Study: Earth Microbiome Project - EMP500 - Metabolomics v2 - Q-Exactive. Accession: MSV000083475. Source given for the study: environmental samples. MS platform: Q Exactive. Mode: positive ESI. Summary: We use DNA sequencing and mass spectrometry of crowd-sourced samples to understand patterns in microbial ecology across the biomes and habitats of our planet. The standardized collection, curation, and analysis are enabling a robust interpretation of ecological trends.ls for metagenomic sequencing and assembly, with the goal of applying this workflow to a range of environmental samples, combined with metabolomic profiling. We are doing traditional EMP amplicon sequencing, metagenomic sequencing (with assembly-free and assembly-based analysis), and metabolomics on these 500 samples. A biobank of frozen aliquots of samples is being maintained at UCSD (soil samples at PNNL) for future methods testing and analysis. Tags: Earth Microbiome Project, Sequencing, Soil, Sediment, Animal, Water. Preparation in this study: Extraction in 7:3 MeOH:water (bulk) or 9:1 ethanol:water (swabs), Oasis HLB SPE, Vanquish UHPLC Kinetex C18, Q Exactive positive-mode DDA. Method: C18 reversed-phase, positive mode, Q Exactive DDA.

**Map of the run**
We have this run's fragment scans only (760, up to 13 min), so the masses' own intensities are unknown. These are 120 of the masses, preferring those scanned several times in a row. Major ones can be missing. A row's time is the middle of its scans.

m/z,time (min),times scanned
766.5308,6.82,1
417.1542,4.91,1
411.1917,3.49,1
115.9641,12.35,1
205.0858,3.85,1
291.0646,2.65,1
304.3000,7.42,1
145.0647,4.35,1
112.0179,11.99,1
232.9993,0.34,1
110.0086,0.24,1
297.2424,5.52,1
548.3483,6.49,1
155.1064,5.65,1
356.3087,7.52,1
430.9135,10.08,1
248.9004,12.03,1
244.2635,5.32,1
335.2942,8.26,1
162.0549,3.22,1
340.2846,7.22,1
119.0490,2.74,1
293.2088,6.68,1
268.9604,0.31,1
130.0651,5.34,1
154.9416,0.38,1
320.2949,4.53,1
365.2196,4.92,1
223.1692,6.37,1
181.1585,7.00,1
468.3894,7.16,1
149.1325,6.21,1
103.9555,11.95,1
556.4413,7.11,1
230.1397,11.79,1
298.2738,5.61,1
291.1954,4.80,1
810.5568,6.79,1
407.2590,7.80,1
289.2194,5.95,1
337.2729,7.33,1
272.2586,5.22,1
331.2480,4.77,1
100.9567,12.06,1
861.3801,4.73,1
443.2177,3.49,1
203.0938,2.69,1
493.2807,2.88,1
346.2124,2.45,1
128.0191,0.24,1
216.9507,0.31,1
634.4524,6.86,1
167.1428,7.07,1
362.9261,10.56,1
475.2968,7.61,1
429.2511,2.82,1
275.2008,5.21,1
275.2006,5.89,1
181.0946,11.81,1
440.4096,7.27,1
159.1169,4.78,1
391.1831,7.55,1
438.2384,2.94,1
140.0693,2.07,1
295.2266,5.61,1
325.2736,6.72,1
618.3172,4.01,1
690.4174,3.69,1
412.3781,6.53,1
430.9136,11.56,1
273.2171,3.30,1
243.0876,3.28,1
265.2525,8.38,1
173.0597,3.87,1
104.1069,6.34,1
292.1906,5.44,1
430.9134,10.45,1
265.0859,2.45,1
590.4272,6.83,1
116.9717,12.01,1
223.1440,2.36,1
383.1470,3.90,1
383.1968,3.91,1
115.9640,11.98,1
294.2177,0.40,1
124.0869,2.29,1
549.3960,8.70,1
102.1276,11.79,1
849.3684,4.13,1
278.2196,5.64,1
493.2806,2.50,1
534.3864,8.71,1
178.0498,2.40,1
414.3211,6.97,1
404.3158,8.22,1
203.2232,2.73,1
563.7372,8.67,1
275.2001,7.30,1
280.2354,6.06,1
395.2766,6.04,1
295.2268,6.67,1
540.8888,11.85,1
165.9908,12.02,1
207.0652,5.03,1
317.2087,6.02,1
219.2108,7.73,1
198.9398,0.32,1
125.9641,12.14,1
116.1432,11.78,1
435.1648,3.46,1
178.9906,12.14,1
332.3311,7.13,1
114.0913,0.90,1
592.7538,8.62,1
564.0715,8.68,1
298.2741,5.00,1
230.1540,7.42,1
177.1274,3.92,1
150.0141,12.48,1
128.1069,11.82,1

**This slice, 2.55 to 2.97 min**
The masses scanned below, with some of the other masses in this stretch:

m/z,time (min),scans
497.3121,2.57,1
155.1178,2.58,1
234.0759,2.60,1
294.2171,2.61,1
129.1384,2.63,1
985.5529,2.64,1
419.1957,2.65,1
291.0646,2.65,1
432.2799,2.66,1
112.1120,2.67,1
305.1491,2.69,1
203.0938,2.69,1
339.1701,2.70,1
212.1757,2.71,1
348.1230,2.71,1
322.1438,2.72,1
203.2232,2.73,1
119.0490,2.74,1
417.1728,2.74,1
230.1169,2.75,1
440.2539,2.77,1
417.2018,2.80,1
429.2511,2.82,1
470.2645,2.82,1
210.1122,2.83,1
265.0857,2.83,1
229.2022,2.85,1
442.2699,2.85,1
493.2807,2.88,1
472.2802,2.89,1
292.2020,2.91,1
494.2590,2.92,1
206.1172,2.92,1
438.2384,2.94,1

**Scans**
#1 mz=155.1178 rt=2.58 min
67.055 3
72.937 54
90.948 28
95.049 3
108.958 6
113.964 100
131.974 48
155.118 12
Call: Composition C8H15N2O+; not identified further. This scan alone may not settle the call. Some main peaks are unassigned, so the spectrum may be mixed.

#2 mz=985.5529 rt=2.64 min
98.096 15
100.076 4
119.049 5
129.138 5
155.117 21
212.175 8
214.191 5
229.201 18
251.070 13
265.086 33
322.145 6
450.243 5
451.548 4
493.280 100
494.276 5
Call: Tentative composition C56H73N8O8+. Estimated probability 0.62.
Peaks: m/z 450.243 C31H32NO2+; m/z 322.145 C20H20NO3+; m/z 265.086 C17H13O3+; m/z 251.070 C16H11O3+; m/z 214.191 C11H24N3O+; m/z 212.175 C11H22N3O+; m/z 155.117 C8H15N2O+; m/z 129.138 C7H17N2+; m/z 119.049 C8H7O+; m/z 100.076 C5H10NO+; m/z 98.096 C6H12N+

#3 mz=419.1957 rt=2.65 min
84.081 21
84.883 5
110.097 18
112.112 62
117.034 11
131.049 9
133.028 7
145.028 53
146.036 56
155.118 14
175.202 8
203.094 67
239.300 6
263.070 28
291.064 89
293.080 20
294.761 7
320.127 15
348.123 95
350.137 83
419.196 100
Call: Low-mass fragments fit 155.118 C8H15N2O+, 112.112 C7H14N+, 110.097 C7H12N+, 84.081 C5H10N+. Candidate ion formulas, none certain: C25H27N2O4+, score 0.14. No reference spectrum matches.

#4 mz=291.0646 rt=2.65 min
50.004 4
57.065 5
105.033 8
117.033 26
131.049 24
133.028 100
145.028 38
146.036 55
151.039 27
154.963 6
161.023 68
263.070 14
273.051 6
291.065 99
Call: Reads as calcium adduct ion (CaC12H15N2O4+). Estimated probability 0.55.

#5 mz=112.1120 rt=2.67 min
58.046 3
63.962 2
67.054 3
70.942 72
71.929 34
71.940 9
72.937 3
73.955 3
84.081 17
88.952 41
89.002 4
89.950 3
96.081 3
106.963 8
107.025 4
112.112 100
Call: Tentative composition C7H14N+. Some main peaks are unassigned, so the spectrum may be mixed.

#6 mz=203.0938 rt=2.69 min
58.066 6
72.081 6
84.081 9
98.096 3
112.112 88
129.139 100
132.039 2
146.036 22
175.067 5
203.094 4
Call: Low-mass fragments fit 112.112 C7H14N+, 84.081 C5H10N+, 72.081 C4H10N+, 58.066 C3H8N+. Formula: undetermined. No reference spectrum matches.

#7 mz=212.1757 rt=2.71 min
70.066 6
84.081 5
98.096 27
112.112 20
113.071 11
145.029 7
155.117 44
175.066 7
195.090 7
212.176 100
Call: Likely formula C11H21N3O ([M+H]+, ion C11H22N3O+). Estimated probability 0.77.
Peaks: m/z 212.176 precursor; m/z 155.117 C8H15N2O+ (loss of C3H7N); m/z 113.071 C5H9N2O+ (loss of C6H13N); m/z 112.112 C7H14N+; m/z 98.096 C6H12N+; m/z 84.081 C5H10N+; m/z 70.066 C4H8N+

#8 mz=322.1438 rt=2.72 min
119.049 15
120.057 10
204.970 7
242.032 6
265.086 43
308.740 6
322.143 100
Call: Tentative composition C20H20NO3+. Estimated probability 0.73.
Peaks: m/z 322.143 precursor; m/z 265.086 C17H13O3+ (loss of C3H7N); m/z 120.057 C8H8O+•; m/z 119.049 C8H7O+

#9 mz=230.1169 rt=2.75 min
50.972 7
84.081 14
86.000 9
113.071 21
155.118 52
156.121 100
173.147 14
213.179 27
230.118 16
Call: Tentative composition C14H16NO2+. This scan alone may not settle the call.

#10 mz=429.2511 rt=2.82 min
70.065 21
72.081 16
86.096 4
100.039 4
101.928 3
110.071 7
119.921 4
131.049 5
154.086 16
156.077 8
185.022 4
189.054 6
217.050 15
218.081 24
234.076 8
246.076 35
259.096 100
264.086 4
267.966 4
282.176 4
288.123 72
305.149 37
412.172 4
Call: Low-mass fragments fit 156.077 C6H10N3O2+, 154.086 C8H12NO2+, 110.071 C5H8N3+, 72.081 C4H10N+, 70.065 C4H8N+. Formula: undetermined. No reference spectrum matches.

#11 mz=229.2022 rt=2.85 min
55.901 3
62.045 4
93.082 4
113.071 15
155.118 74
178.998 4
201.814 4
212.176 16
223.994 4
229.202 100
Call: Likely formula C11H24N4O ([M+H]+, ion C11H25N4O+). Estimated probability 0.89.
Possible structures for C11H24N4O [M+H]+ (probability): 0.15 NCCCNCCCCN1CCCNC1=O (in silico); 0.03 N-(3-aminopropyl)-N'-(3-isocyanatopropyl)butane-1,4-diamine, NCCCNCCCCNCCCN=C=O; 0.82 not listed
Peaks: m/z 229.202 precursor; m/z 212.176 C11H22N3O+ (loss of NH3); m/z 155.118 C8H15N2O+ (loss of C3H10N2); m/z 113.071 C5H9N2O+

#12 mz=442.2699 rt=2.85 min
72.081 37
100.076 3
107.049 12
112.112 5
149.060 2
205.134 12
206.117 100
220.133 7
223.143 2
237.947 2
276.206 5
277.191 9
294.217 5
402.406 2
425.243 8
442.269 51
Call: Likely formula C25H35N3O4 ([M+H]+, ion C25H36N3O4+). Estimated probability 0.97. Likely class: Phenols.
Possible structures for C25H35N3O4 [M+H]+ (probability): 0.17 NCCCCN(CCCNC(=O)CCc1ccc(O)cc1)C(=O)CCc1ccc(O)cc1 (in silico); 0.03 O=C(CCc1ccc(O)cc1)NCCCCNCCCNC(=O)CCc1ccc(O)cc1 (in silico); 0.80 not listed
Peaks: m/z 442.269 precursor; m/z 425.243 C25H33N2O4+ (loss of NH3); m/z 294.217 C16H28N3O2+; m/z 277.191 C16H25N2O2+; m/z 276.206 C16H26N3O+; m/z 220.133 C13H18NO2+; m/z 206.117 C12H16NO2+; m/z 205.134 C12H17N2O+; m/z 112.112 C7H14N+; m/z 107.049 C7H7O+; m/z 72.081 C4H10N+

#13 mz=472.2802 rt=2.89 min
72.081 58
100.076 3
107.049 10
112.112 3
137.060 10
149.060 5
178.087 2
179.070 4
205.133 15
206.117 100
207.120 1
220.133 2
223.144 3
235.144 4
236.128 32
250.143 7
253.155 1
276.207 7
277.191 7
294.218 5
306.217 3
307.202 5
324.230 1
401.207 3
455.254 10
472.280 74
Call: Likely formula C26H37N3O5 ([M+H]+, ion C26H38N3O5+). Estimated probability 0.94.
Possible structures for C26H37N3O5 [M+H]+ (probability): 0.12 COc1cc(CCC(=O)NCCCN(CCCCN)C(=O)CCc2ccc(O)cc2)ccc1O (in silico); 0.05 COc1cc(CCC(=O)N(CCCCN)CCCNC(=O)CCc2ccc(O)cc2)ccc1O (in silico); 0.83 not listed
Peaks: m/z 472.280 precursor; m/z 455.254 C26H35N2O5+ (loss of NH3); m/z 307.202 C17H27N2O3+; m/z 294.218 C16H28N3O2+; m/z 277.191 C16H25N2O2+; m/z 276.207 C16H26N3O+; m/z 250.143 C14H20NO3+; m/z 236.128 C13H18NO3+; m/z 206.117 C12H16NO2+; m/z 205.133 C12H17N2O+; m/z 149.060 C9H9O2+; m/z 137.060 C8H9O2+; m/z 107.049 C7H7O+; m/z 72.081 C4H10N+

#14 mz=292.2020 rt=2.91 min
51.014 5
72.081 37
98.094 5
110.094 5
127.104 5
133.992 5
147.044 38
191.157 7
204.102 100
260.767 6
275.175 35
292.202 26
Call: Composition C16H26N3O2+; not identified further. Estimated probability 1.00.
Peaks: m/z 292.202 precursor; m/z 275.175 C16H23N2O2+ (loss of NH3); m/z 204.102 C12H14NO2+ (loss of C4H12N2); m/z 147.044 C9H7O2+; m/z 72.081 C4H10N+

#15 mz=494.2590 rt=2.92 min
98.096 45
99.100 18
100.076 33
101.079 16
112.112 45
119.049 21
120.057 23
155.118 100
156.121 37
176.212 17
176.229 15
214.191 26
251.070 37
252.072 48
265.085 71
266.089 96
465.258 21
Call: Low-mass fragments fit 155.118 C8H15N2O+, 112.112 C7H14N+, 100.076 C5H10NO+, 98.096 C6H12N+. Formula: undetermined. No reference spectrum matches.

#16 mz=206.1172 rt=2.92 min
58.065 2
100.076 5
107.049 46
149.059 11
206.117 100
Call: Likely formula C12H15NO2 ([M+H]+, ion C12H16NO2+). Estimated probability 0.74.
Possible structures (probability): 0.43 N-cyclopropyl-3-(4-hydroxyphenyl)propanamide, O=C(CCc1ccc(O)cc1)NC1CC1 as [M+H]+; 0.03 O=C(CCc1ccc(O)cc1)NCCCO as [M+H-H2O]+ (in silico); 0.54 not listed
Peaks: m/z 206.117 precursor; m/z 149.059 C9H9O2+ (loss of C3H7N); m/z 107.049 C7H7O+ (loss of C5H9NO); m/z 100.076 C5H10NO+

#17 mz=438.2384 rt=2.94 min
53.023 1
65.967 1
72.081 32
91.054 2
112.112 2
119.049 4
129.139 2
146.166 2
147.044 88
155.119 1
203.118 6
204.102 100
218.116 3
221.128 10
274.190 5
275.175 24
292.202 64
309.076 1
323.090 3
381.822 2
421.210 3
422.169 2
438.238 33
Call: [M+H]+ of C25H31N3O4. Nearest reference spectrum Dicoumaroyl Spermidine, O=C(C=Cc1ccc(O)cc1)NCCCCNCCCNC(=O)C=Cc1ccc(O)cc1; the fit is partial, so an isomer is as likely.
Peaks: m/z 438.238 precursor; m/z 292.202 C16H26N3O2+; m/z 275.175 C16H23N2O2+; m/z 274.190 C16H24N3O+; m/z 221.128 C12H17N2O2+; m/z 204.102 C12H14NO2+; m/z 203.118 C12H15N2O+; m/z 147.044 C9H7O2+; m/z 146.166 C7H20N3+; m/z 129.139 C7H17N2+; m/z 119.049 C8H7O+; m/z 72.081 C4H10N+

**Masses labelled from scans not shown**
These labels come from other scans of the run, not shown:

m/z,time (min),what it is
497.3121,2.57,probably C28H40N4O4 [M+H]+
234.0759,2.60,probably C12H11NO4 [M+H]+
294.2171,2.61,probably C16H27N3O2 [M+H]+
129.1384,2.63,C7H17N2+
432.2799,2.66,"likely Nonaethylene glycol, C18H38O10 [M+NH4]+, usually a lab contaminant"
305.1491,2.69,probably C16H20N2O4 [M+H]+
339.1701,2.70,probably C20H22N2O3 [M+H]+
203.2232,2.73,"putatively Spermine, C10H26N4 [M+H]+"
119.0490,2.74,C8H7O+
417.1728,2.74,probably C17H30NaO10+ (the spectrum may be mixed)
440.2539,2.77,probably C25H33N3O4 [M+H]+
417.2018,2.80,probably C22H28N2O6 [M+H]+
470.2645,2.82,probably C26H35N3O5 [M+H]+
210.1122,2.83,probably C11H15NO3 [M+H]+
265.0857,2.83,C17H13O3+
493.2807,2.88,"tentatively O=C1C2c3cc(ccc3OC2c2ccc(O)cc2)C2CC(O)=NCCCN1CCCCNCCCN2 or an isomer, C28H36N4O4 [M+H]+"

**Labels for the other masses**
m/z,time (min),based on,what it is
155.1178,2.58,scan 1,probably C8H15N2O+ (the spectrum may be mixed)
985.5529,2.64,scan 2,tentatively C56H73N8O8+
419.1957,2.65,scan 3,unassigned
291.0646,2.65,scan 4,probably a calcium adduct ion
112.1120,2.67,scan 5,tentatively C7H14N+ (the spectrum may be mixed)
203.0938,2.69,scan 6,unassigned
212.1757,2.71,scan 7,probably C11H21N3O [M+H]+
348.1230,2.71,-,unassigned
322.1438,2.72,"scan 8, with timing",probably [M+H-NH3]+ of the molecule that gives 339.1701 (C20H22N2O3)
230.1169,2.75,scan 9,tentatively C14H16NO2+
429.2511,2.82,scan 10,unassigned
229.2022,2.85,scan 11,probably C11H24N4O [M+H]+
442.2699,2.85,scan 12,probably C25H35N3O4 [M+H]+
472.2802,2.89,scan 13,probably C26H37N3O5 [M+H]+
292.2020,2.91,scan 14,C16H26N3O2+
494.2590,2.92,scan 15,unassigned
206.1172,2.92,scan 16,probably C12H15NO2 [M+H]+
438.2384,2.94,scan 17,"tentatively Dicoumaroyl Spermidine or an isomer, C25H31N3O4 [M+H]+"

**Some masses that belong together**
- At 2.70 min, 2 masses probably come from one molecule, C20H22N2O3: 339.1701 [M+H]+ and 322.1438 [M+H-NH3]+.